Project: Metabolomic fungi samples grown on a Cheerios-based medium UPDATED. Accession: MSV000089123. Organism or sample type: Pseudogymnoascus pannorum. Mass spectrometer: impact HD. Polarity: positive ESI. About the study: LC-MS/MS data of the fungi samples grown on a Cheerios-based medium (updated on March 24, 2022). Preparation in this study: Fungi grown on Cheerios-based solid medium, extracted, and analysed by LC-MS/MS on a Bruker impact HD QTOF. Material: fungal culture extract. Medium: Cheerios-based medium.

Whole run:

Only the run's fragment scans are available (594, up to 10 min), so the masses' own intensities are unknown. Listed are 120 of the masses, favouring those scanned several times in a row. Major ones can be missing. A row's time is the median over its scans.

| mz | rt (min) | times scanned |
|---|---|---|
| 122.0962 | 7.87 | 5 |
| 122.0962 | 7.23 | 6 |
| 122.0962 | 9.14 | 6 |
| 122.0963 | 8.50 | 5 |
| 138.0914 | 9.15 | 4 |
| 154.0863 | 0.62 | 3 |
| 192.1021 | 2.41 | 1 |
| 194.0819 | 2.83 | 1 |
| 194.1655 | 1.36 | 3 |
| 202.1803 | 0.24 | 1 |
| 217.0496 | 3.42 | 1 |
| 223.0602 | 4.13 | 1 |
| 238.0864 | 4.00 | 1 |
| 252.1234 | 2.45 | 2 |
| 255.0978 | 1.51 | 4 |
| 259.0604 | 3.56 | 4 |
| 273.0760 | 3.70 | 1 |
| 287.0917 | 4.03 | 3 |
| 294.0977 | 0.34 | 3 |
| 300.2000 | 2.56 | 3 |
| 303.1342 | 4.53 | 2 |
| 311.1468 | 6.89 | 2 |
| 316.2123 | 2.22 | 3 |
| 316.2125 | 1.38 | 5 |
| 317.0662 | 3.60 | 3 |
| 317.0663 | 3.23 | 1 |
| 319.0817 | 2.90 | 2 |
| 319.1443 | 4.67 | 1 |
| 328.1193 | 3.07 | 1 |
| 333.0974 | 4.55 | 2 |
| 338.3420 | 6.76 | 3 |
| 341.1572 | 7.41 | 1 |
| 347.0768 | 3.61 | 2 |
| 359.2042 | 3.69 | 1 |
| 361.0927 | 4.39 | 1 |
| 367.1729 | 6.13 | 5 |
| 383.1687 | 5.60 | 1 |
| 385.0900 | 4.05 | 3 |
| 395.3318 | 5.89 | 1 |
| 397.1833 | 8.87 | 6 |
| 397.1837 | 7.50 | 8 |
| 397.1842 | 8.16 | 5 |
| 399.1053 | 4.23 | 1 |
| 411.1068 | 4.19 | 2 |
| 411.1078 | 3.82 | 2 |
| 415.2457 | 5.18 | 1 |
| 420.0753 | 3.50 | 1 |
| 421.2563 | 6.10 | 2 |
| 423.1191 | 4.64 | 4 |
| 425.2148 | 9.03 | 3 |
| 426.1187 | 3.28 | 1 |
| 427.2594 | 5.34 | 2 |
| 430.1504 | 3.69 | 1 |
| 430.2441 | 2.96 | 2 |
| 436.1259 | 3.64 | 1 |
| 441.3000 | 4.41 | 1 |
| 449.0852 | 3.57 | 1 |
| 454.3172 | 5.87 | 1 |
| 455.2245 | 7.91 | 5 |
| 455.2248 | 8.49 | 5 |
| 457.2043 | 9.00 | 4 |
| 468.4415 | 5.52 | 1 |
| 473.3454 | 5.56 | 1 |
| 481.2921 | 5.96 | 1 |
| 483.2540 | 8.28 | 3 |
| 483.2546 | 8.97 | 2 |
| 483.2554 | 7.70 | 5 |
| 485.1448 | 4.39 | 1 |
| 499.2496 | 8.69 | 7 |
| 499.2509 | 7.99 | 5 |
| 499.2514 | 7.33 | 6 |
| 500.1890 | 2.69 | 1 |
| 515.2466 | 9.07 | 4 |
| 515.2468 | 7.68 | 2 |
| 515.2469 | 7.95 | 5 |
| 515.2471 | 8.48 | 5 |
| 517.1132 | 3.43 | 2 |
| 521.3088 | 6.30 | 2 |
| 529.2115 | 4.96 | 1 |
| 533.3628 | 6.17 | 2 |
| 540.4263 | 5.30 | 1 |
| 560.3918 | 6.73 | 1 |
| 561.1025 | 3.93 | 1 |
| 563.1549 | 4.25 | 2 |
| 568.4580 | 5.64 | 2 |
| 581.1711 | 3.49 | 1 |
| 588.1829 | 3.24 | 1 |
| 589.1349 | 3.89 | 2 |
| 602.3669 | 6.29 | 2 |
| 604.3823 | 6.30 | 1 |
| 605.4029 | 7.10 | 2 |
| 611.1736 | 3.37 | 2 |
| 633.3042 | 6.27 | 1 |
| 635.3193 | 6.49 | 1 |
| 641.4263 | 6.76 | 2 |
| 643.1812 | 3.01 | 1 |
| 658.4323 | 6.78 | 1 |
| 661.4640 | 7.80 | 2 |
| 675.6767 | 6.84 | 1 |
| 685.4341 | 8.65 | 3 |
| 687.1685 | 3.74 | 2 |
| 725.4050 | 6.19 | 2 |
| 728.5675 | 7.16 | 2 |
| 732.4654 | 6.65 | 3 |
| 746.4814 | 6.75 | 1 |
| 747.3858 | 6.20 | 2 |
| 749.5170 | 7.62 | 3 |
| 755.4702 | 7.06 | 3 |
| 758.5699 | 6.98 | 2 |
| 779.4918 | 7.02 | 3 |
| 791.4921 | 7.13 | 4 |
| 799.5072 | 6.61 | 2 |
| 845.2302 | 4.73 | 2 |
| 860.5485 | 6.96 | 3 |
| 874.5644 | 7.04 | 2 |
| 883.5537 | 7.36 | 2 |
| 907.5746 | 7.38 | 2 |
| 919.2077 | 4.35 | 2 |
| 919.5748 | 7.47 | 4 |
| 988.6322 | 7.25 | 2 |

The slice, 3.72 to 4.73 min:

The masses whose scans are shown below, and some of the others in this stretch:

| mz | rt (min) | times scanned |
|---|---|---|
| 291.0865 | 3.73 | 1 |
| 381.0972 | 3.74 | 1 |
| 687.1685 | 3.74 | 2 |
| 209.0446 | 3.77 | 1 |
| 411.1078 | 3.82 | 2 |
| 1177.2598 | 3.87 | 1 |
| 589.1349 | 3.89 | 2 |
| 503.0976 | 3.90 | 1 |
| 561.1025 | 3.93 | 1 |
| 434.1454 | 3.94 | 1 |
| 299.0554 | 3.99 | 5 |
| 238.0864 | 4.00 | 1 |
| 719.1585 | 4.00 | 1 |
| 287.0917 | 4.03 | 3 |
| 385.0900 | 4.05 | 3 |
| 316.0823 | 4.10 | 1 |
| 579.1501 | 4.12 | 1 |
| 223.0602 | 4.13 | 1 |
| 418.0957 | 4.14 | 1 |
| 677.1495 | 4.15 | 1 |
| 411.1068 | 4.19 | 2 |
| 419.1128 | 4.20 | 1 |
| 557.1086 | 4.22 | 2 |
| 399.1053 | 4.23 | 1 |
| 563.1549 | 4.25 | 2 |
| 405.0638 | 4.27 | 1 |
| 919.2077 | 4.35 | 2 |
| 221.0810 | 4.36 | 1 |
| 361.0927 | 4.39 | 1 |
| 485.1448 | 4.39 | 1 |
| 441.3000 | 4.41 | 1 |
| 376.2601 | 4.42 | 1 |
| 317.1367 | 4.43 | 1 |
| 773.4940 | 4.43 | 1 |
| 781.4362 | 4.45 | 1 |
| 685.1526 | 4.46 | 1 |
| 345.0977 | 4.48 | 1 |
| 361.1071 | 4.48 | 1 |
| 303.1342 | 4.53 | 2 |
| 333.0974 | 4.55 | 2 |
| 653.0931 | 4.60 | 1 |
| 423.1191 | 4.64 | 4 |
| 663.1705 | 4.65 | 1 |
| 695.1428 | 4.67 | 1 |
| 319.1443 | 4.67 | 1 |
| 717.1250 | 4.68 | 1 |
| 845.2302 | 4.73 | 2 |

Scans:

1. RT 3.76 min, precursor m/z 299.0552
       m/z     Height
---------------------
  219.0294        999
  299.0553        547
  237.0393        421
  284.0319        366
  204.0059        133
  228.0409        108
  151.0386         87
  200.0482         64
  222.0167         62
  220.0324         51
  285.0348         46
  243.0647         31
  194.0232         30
Ion formula probably C16H11O6+. Estimated probability 0.77.
Peak formulas, by exact mass:
  299.0553 = precursor
  284.0319 = C15H8O6+•
  228.0409 = C13H8O4+•
  219.0294 = C11H7O5+ (C5H4O lost)
  151.0386 = C8H7O3+

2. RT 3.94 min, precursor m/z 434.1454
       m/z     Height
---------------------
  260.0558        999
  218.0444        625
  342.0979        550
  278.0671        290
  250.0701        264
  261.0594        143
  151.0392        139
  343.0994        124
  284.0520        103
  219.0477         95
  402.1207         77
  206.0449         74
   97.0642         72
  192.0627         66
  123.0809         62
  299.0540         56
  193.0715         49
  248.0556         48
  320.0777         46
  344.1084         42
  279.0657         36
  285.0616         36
Formula candidates: C21H24NO9+, score 0.67; C22H28NO4S2+, score 0.30. Under C21H24NO9+: fragments: 342.0979 C18H16NO6+, 320.0777 C15H14NO7+, 299.0540 C16H11O6+, 278.0671 C13H12NO6+, 260.0558 C13H10NO5+, 250.0701 C12H12NO5+, 248.0556 C12H10NO5+, 218.0444 C11H8NO4+, 206.0449 C10H8NO4+, 193.0715 C7H13O6+, 151.0392 C8H7O3+, 123.0809 C8H11O+, 97.0642 C6H9O+. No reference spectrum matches.

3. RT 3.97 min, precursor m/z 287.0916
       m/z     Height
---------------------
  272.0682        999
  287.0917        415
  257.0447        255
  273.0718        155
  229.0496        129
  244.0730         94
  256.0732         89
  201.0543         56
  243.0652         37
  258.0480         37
Likely formula C16H14O5 ([M+H]+, ion C16H15O5+). Estimated probability 0.97.
Peak formulas, by exact mass:
  287.0917 = precursor
  272.0682 = C15H12O5+•
  257.0447 = C14H9O5+ (C2H6 lost)
  229.0496 = C13H9O4+ (C3H6O lost)
  201.0543 = C12H9O3+ (C4H6O2 lost)

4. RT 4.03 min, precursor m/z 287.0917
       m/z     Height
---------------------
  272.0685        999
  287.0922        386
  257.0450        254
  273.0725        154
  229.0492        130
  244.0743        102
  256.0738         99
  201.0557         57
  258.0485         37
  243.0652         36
Likely formula C16H14O5 ([M+H]+, ion C16H15O5+). Estimated probability 0.97.
Peak formulas, by exact mass:
  287.0922 = precursor
  272.0685 = C15H12O5+•
  257.0450 = C14H9O5+ (C2H6 lost)
  244.0743 = C14H12O4+•
  229.0492 = C13H9O4+ (C3H6O lost)
  201.0557 = C12H9O3+ (C4H6O2 lost)

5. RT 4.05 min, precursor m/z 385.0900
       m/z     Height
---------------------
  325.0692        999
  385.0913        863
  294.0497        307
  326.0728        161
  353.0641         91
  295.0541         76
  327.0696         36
Putatively methyl asterrate (C18H18O8, [M+Na]+): COC(=O)c1cc(O)cc(OC)c1Oc1cc(C)cc(O)c1C(=O)OC.
Peak formulas, by exact mass:
  385.0913 = precursor
  353.0641 = C17H14NaO7+ (CH4O lost)

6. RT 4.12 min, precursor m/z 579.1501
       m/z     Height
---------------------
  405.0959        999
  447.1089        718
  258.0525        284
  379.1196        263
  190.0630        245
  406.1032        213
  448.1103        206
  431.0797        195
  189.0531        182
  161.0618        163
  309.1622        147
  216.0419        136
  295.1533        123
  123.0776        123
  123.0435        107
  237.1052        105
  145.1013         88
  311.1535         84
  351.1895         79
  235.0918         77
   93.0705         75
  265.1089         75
Ion formula probably C30H27O12+. Estimated probability 0.82.
Peak formulas, by exact mass:
  447.1089 = C25H19O8+
  406.1032 = C23H18O7+•
  405.0959 = C23H17O7+
  379.1196 = C22H19O6+
  309.1622 = C24H21+
  258.0525 = C14H10O5+•
  216.0419 = C12H8O4+•
  190.0630 = C11H10O3+•
  189.0531 = C11H9O3+
  145.1013 = C11H13+
  93.0705 = C7H9+

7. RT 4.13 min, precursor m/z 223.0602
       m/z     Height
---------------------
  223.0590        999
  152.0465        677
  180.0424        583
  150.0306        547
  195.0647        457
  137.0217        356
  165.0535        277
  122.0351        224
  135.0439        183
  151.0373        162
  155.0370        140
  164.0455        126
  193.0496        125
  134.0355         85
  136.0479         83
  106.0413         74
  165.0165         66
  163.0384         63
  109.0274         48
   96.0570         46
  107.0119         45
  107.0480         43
Ion formula C11H11O5+; adduct and structure open. Estimated probability 1.00.
Peak formulas, by exact mass:
  223.0590 = precursor
  195.0647 = C10H11O4+ (CO lost)
  193.0496 = C10H9O4+ (CH2O lost)
  180.0424 = C9H8O4+•
  165.0535 = C9H9O3+ (C2H2O2 lost)
  164.0455 = C9H8O3+•
  163.0384 = C9H7O3+ (C2H4O2 lost)
  152.0465 = C8H8O3+•
  150.0306 = C8H6O3+•
  135.0439 = C8H7O2+ (C3H4O3 lost)
  134.0355 = C8H6O2+•
  122.0351 = C7H6O2+•
  109.0274 = C6H5O2+
  107.0480 = C7H7O+
  106.0413 = C7H6O+•

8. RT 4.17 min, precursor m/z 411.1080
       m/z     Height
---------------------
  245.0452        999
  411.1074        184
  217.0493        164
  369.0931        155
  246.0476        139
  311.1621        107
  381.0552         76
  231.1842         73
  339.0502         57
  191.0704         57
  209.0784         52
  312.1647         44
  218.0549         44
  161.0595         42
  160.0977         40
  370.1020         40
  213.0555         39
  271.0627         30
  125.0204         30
Likely formula C22H18O8 ([M+H]+, ion C22H19O8+). Estimated probability 0.94.
Peak formulas, by exact mass:
  411.1074 = precursor
  339.0502 = C18H11O7+ (C4H8O lost)
  245.0452 = C13H9O5+
  217.0493 = C12H9O4+
  191.0704 = C11H11O3+
  161.0595 = C10H9O2+
Candidates for C22H18O8 [M+H]+, with the chance of each:
  COc1cc(C2CC(=O)Oc3c(O)cc4c(C)cc(=O)oc4c32)cc2c1OCCO2 (in silico) (14%)
  something else (86%)

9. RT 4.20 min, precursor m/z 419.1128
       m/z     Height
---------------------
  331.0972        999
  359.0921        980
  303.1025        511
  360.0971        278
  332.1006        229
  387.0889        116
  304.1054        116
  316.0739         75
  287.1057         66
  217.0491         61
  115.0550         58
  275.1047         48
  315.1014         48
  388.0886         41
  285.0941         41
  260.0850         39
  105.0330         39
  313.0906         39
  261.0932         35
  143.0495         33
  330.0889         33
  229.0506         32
Likely formula C24H18O7 ([M+H]+, ion C24H19O7+). Estimated probability 0.90.
Peak formulas, by exact mass:
  359.0921 = C22H15O5+ (C2H4O2 lost)
  331.0972 = C21H15O4+ (C3H4O3 lost)
  315.1014 = C21H15O3+
  303.1025 = C20H15O3+
  287.1057 = C20H15O2+
  275.1047 = C19H15O2+
  217.0491 = C12H9O4+
  115.0550 = C9H7+

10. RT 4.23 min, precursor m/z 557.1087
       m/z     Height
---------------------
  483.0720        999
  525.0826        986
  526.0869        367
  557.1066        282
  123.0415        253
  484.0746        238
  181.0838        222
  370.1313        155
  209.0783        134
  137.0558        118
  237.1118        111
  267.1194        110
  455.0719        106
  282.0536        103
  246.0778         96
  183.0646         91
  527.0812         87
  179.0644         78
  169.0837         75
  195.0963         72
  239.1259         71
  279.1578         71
Ion formula probably C30H21O11+. Estimated probability 0.59.
Peak formulas, by exact mass:
  557.1066 = precursor
  525.0826 = C29H17O10+ (CH4O lost)
  483.0720 = C27H15O9+ (C3H6O2 lost)
  455.0719 = C26H15O8+
  282.0536 = C16H10O5+•

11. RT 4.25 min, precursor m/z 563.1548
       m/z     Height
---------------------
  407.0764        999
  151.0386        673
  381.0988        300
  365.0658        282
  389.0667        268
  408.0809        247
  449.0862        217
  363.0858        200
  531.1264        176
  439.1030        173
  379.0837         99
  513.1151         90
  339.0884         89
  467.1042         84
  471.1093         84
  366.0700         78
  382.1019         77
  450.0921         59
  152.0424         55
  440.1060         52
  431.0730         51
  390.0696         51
Likely formula C30H26O11 ([M+H]+, ion C30H27O11+). Estimated probability 0.90.
Peak formulas, by exact mass:
  531.1264 = C29H23O10+ (CH4O lost)
  513.1151 = C29H21O9+
  471.1093 = C27H19O8+ (C3H8O3 lost)
  449.0862 = C24H17O9+
  439.1030 = C23H19O9+
  431.0730 = C24H15O8+
  407.0764 = C22H15O8+
  389.0667 = C22H13O7+
  381.0988 = C21H17O7+
  365.0658 = C20H13O7+
  363.0858 = C21H15O6+
  151.0386 = C8H7O3+

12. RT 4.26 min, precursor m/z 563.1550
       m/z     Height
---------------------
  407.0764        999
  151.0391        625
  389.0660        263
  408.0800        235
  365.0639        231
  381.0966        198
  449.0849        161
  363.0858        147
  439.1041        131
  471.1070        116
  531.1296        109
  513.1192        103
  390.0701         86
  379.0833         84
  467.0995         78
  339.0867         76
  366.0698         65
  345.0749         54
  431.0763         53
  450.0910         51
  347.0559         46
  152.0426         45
Likely formula C30H26O11 ([M+H]+, ion C30H27O11+). Estimated probability 0.90.
Peak formulas, by exact mass:
  531.1296 = C29H23O10+ (CH4O lost)
  513.1192 = C29H21O9+
  471.1070 = C27H19O8+ (C3H8O3 lost)
  467.0995 = C24H19O10+ (C6H8O lost)
  449.0849 = C24H17O9+
  439.1041 = C23H19O9+
  431.0763 = C24H15O8+
  407.0764 = C22H15O8+
  389.0660 = C22H13O7+
  381.0966 = C21H17O7+
  379.0833 = C21H15O7+
  365.0639 = C20H13O7+
  363.0858 = C21H15O6+
  347.0559 = C20H11O6+
  345.0749 = C21H13O5+
  339.0867 = C19H15O6+
  151.0391 = C8H7O3+

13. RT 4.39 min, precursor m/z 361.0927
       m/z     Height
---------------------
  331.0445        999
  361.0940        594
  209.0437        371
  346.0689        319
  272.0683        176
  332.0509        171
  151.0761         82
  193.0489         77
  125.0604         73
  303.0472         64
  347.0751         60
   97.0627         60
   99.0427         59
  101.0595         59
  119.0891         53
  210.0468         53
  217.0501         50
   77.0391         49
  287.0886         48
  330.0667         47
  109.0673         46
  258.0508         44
Likely formula C18H16O8 ([M+H]+, ion C18H17O8+). Estimated probability 0.95. Class: Flavonoids.
Peak formulas, by exact mass:
  361.0940 = precursor
  346.0689 = C17H14O8+•
  332.0509 = C16H12O8+•
  331.0445 = C16H11O8+ (C2H6 lost)
  303.0472 = C15H11O7+ (C3H6O lost)
  287.0886 = C16H15O5+ (C2H2O3 lost)
  272.0683 = C15H12O5+•
  217.0501 = C12H9O4+
  209.0437 = C10H9O5+
  193.0489 = C10H9O4+
  151.0761 = C9H11O2+
  125.0604 = C7H9O2+
  101.0595 = C5H9O2+
  99.0427 = C5H7O2+
  77.0391 = C6H5+
Candidates for C18H16O8 [M+H]+, with the chance of each:
  Sideritoflavone, COc1c(OC)c(O)c2c(=O)cc(-c3ccc(O)c(O)c3)oc2c1OC (15%)
  COc1cc(-c2cc(=O)c3c(O)cc(O)c(OC)c3o2)cc(OC)c1O (6%)
  something else (79%)

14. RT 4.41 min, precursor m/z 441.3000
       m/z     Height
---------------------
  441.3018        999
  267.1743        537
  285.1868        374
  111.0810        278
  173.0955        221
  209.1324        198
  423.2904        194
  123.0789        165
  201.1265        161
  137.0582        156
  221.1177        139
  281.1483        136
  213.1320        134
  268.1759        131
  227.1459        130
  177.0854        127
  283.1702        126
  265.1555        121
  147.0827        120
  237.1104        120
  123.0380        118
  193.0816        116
Ion formula probably C28H41O4+.

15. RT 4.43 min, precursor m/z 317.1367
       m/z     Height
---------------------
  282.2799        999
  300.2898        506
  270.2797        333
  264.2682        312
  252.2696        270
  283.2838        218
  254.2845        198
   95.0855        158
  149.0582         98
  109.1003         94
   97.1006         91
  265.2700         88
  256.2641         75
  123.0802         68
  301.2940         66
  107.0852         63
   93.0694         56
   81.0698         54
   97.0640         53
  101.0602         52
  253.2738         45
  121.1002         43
Ion formula probably C16H22NaO5+. A better scan would help confirm this. Some main peaks are unassigned, so the spectrum may be mixed.

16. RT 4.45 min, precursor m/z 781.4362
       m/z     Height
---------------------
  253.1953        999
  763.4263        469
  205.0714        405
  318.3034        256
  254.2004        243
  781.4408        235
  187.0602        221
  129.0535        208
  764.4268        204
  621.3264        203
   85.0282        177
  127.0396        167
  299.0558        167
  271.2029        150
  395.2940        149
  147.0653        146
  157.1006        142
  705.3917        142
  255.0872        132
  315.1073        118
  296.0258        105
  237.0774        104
Likely formula C41H64O14 ([M+H]+, ion C41H65O14+). Estimated probability 0.93.
Peak formulas, by exact mass:
  781.4408 = precursor
  763.4263 = C41H63O13+ (H2O lost)
  621.3264 = C33H49O11+
  395.2940 = C27H39O2+
  315.1073 = C14H19O8+
  299.0558 = C16H11O6+
  255.0872 = C12H15O6+
  253.1953 = C19H25+
  205.0714 = C8H13O6+
  187.0602 = C8H11O5+
  157.1006 = C12H13+
  147.0653 = C6H11O4+
  129.0535 = C6H9O3+
  127.0396 = C6H7O3+
  85.0282 = C4H5O2+

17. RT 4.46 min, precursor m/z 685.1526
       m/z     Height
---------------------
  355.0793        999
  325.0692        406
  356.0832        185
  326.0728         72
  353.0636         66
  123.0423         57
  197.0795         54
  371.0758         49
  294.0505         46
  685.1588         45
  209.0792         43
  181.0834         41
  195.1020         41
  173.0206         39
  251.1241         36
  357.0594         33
Formula candidates: C34H30NaO14+, score 0.11. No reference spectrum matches.

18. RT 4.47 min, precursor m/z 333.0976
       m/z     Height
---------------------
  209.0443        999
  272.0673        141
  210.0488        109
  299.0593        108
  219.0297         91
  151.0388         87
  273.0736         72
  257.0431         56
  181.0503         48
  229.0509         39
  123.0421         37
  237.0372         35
Tentative: sulochrin (C17H16O7, [M+H]+), COC(=O)c1cc(O)cc(OC)c1C(=O)c1c(O)cc(C)cc1O, or a close isomer.
Peak formulas, by exact mass:
  237.0372 = C11H9O6+ (C6H8O lost)
  219.0297 = C11H7O5+
  209.0443 = C10H9O5+
  181.0503 = C9H9O4+
  151.0388 = C8H7O3+

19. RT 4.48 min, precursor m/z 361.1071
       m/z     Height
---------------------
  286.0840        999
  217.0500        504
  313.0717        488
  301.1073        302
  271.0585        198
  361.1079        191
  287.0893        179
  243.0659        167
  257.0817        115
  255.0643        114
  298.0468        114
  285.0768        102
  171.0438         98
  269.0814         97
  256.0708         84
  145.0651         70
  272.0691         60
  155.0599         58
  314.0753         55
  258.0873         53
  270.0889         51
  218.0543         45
Ion formula probably C22H17O5+. Estimated probability 0.62.
Peak formulas, by exact mass:
  361.1079 = precursor
  286.0840 = C16H14O5+•
  285.0768 = C16H13O5+ (C6H4 lost)
  271.0585 = C15H11O5+ (C7H6 lost)
  269.0814 = C16H13O4+ (C6H4O lost)
  257.0817 = C15H13O4+
  255.0643 = C15H11O4+
  243.0659 = C14H11O4+
  217.0500 = C12H9O4+
  171.0438 = C11H7O2+
  145.0651 = C10H9O+
Candidates for C22H18O6 [M+H-H2O]+, with the chance of each:
  COc1ccc(C2CC(=O)c3ccc4ccccc4c3O2)c(C(=O)O)c1OC (20%)
  something else (80%)

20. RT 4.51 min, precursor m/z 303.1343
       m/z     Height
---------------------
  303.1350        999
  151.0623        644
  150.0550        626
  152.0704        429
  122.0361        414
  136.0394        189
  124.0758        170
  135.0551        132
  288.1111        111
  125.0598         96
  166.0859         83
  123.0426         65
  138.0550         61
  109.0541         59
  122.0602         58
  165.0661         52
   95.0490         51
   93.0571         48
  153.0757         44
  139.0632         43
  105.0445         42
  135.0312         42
Ion formula C16H19N2O4+; adduct and structure open. Estimated probability 0.99.
Peak formulas, by exact mass:
  303.1350 = precursor
  288.1111 = C15H16N2O4+•
  166.0859 = C9H12NO2+
  165.0661 = C8H9N2O2+
  152.0704 = C8H10NO2+
  151.0623 = C8H9NO2+•
  150.0550 = C8H8NO2+
  138.0550 = C7H8NO2+
  136.0394 = C7H6NO2+
  135.0551 = C7H7N2O+
  125.0598 = C7H9O2+
  124.0758 = C7H10NO+
  122.0602 = C7H8NO+
  122.0361 = C7H6O2+•
  105.0445 = C6H5N2+
  95.0490 = C6H7O+

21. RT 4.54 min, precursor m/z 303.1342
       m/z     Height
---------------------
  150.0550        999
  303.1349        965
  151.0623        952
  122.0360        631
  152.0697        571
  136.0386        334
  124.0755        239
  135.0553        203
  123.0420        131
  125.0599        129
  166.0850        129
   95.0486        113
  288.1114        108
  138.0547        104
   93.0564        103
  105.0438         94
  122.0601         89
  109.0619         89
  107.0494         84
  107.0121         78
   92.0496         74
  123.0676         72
Ion formula C16H19N2O4+; adduct and structure open. Estimated probability 0.99.
Peak formulas, by exact mass:
  303.1349 = precursor
  288.1114 = C15H16N2O4+•
  166.0850 = C9H12NO2+
  152.0697 = C8H10NO2+
  151.0623 = C8H9NO2+•
  150.0550 = C8H8NO2+
  138.0547 = C7H8NO2+
  136.0386 = C7H6NO2+
  135.0553 = C7H7N2O+
  125.0599 = C7H9O2+
  124.0755 = C7H10NO+
  122.0601 = C7H8NO+
  122.0360 = C7H6O2+•
  107.0494 = C7H7O+
  105.0438 = C6H5N2+
  95.0486 = C6H7O+
  93.0564 = C6H7N+•
  92.0496 = C6H6N+

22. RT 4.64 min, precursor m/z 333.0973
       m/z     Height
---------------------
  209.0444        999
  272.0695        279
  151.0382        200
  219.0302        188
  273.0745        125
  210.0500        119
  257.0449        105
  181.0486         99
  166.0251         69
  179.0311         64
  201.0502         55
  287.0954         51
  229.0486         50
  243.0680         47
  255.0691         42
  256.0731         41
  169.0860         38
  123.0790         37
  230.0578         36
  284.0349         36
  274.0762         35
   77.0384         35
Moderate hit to sulochrin, COC(=O)c1cc(O)cc(OC)c1C(=O)c1c(O)cc(C)cc1O; C17H16O7 as [M+H]+. The formula is firmer than the structure.
Peak formulas, by exact mass:
  209.0444 = C10H9O5+
  181.0486 = C9H9O4+
  151.0382 = C8H7O3+

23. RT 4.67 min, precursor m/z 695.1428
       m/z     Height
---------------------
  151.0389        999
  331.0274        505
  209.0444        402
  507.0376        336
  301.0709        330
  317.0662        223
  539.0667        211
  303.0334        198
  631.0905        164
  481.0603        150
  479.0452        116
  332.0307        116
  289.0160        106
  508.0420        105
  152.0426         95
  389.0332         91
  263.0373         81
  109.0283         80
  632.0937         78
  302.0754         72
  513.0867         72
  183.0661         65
Likely formula C34H30O14S ([M+H]+, ion C34H31O14S+). Estimated probability 0.99.
Peak formulas, by exact mass:
  631.0905 = C32H23O12S+
  539.0667 = C26H19O11S+
  513.0867 = C25H21O10S+
  507.0376 = C25H15O10S+
  301.0709 = C16H13O6+
  289.0160 = C14H9O5S+
  209.0444 = C10H9O5+
  183.0661 = C9H11O4+
  151.0389 = C8H7O3+
  109.0283 = C6H5O2+

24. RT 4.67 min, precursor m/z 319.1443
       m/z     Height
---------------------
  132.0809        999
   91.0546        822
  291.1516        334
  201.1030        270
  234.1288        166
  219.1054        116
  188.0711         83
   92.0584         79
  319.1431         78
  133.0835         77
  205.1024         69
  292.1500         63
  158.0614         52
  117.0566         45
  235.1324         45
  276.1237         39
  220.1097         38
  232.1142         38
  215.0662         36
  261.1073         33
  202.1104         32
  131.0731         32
Likely formula C20H18N2O2 ([M+H]+, ion C20H19N2O2+). Estimated probability 0.97.
Peak formulas, by exact mass:
  234.1288 = C17H16N+ (C3H3NO2 lost)
  219.1054 = C16H13N+•
  201.1030 = C12H13N2O+
  188.0711 = C11H10NO2+
  132.0809 = C9H10N+
  91.0546 = C7H7+
Candidates for C20H18N2O2 [M+H]+, with the chance of each:
  3,6-dibenzylidene-1,4-dimethylpiperazine-2,5-dione, Cn1c(=O)c(=Cc2ccccc2)n(C)c(=O)c1=Cc1ccccc1 (48%)
  something else (52%)

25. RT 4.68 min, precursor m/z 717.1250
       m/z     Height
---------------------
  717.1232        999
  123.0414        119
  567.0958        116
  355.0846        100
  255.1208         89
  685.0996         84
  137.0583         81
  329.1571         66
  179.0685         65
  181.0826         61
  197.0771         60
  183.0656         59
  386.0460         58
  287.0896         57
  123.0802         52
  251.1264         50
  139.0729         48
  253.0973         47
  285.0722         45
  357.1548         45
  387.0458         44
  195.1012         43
Appears at about the same time as scan 23, and together they fit one molecule, C34H30O14S, as [M+H]+ there and [M+Na]+ here. The ion is then C34H30NaO14S+.
Peak formulas, by exact mass:
  717.1232 = precursor
  685.0996 = C33H26NaO13S+ (CH4O lost)
  197.0771 = C8H14NaO4+
  195.1012 = C11H15O3+
  183.0656 = C9H11O4+
  181.0826 = C8H14NaO3+
  139.0729 = C6H12NaO2+
  123.0802 = C8H11O+

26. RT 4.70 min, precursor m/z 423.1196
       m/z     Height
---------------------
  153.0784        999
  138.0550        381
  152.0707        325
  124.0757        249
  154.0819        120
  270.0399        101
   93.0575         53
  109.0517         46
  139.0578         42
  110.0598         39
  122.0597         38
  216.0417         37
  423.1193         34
Formula candidates: C17H24N2NaO7S+, score 0.10. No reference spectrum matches.

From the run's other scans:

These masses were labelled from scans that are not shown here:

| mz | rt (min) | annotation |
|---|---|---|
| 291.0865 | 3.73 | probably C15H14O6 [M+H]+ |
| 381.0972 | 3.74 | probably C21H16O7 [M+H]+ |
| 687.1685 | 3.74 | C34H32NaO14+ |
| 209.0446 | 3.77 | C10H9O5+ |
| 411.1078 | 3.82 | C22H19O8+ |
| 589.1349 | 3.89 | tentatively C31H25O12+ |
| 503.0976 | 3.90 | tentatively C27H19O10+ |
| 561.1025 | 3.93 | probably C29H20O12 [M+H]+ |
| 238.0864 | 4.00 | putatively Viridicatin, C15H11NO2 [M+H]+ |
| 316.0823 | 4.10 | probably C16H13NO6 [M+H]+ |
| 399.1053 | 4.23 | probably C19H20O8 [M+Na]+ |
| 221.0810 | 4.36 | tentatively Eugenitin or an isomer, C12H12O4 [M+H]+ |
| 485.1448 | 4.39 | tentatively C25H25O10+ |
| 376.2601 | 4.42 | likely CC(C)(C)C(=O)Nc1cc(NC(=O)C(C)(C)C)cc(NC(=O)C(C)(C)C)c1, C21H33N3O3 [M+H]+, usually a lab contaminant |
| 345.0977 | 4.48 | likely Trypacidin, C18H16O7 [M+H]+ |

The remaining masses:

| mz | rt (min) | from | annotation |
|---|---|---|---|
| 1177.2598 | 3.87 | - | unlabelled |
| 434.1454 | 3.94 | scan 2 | unlabelled |
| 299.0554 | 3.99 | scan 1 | tentatively C16H11O6+ |
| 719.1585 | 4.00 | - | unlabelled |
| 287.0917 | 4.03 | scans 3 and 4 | probably C16H14O5 [M+H]+ |
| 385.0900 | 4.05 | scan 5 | putatively methyl asterrate, C18H18O8 [M+Na]+ |
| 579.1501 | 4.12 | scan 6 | tentatively C30H27O12+ |
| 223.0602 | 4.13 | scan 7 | C11H11O5+ |
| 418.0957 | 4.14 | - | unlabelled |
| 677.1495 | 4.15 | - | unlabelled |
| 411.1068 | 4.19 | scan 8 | probably C22H18O8 [M+H]+ |
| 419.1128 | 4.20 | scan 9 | probably C24H18O7 [M+H]+ |
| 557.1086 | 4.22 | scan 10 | tentatively C30H21O11+ |
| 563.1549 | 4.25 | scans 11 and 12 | probably C30H26O11 [M+H]+ |
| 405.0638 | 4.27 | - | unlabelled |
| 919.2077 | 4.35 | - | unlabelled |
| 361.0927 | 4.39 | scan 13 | probably C18H16O8 [M+H]+ |
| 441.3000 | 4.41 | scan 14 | tentatively C28H41O4+ |
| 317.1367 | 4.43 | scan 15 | tentatively C16H22NaO5+ (the spectrum may be mixed) |
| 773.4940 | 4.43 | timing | probably [2M+Na]+ of the molecule that gives 376.2601 (C21H33N3O3), usually a lab contaminant |
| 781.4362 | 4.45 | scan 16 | probably C41H64O14 [M+H]+ |
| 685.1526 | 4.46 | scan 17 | unlabelled |
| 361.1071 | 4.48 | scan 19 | tentatively C22H17O5+ |
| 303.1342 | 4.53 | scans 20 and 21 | C16H19N2O4+ |
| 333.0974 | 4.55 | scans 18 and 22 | tentatively sulochrin or an isomer, C17H16O7 [M+H]+ |
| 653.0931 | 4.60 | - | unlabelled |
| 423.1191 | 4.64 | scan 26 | unlabelled |
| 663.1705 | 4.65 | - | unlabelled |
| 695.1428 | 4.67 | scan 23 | probably C34H30O14S [M+H]+ |
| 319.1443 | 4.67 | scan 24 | probably C20H18N2O2 [M+H]+ |
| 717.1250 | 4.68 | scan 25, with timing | probably [M+Na]+ of the molecule that gives 695.1428 (C34H30O14S) |
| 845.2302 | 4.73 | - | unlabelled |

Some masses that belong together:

- At 4.42 min, 2 masses probably come from one molecule, likely CC(C)(C)C(=O)Nc1cc(NC(=O)C(C)(C)C)cc(NC(=O)C(C)(C)C)c1 (C21H33N3O3), usually a lab contaminant: 376.2601 [M+H]+ and 773.4940 [2M+Na]+.
- At 4.67 min, 2 masses probably come from one molecule, C34H30O14S: 695.1428 [M+H]+ and 717.1250 [M+Na]+.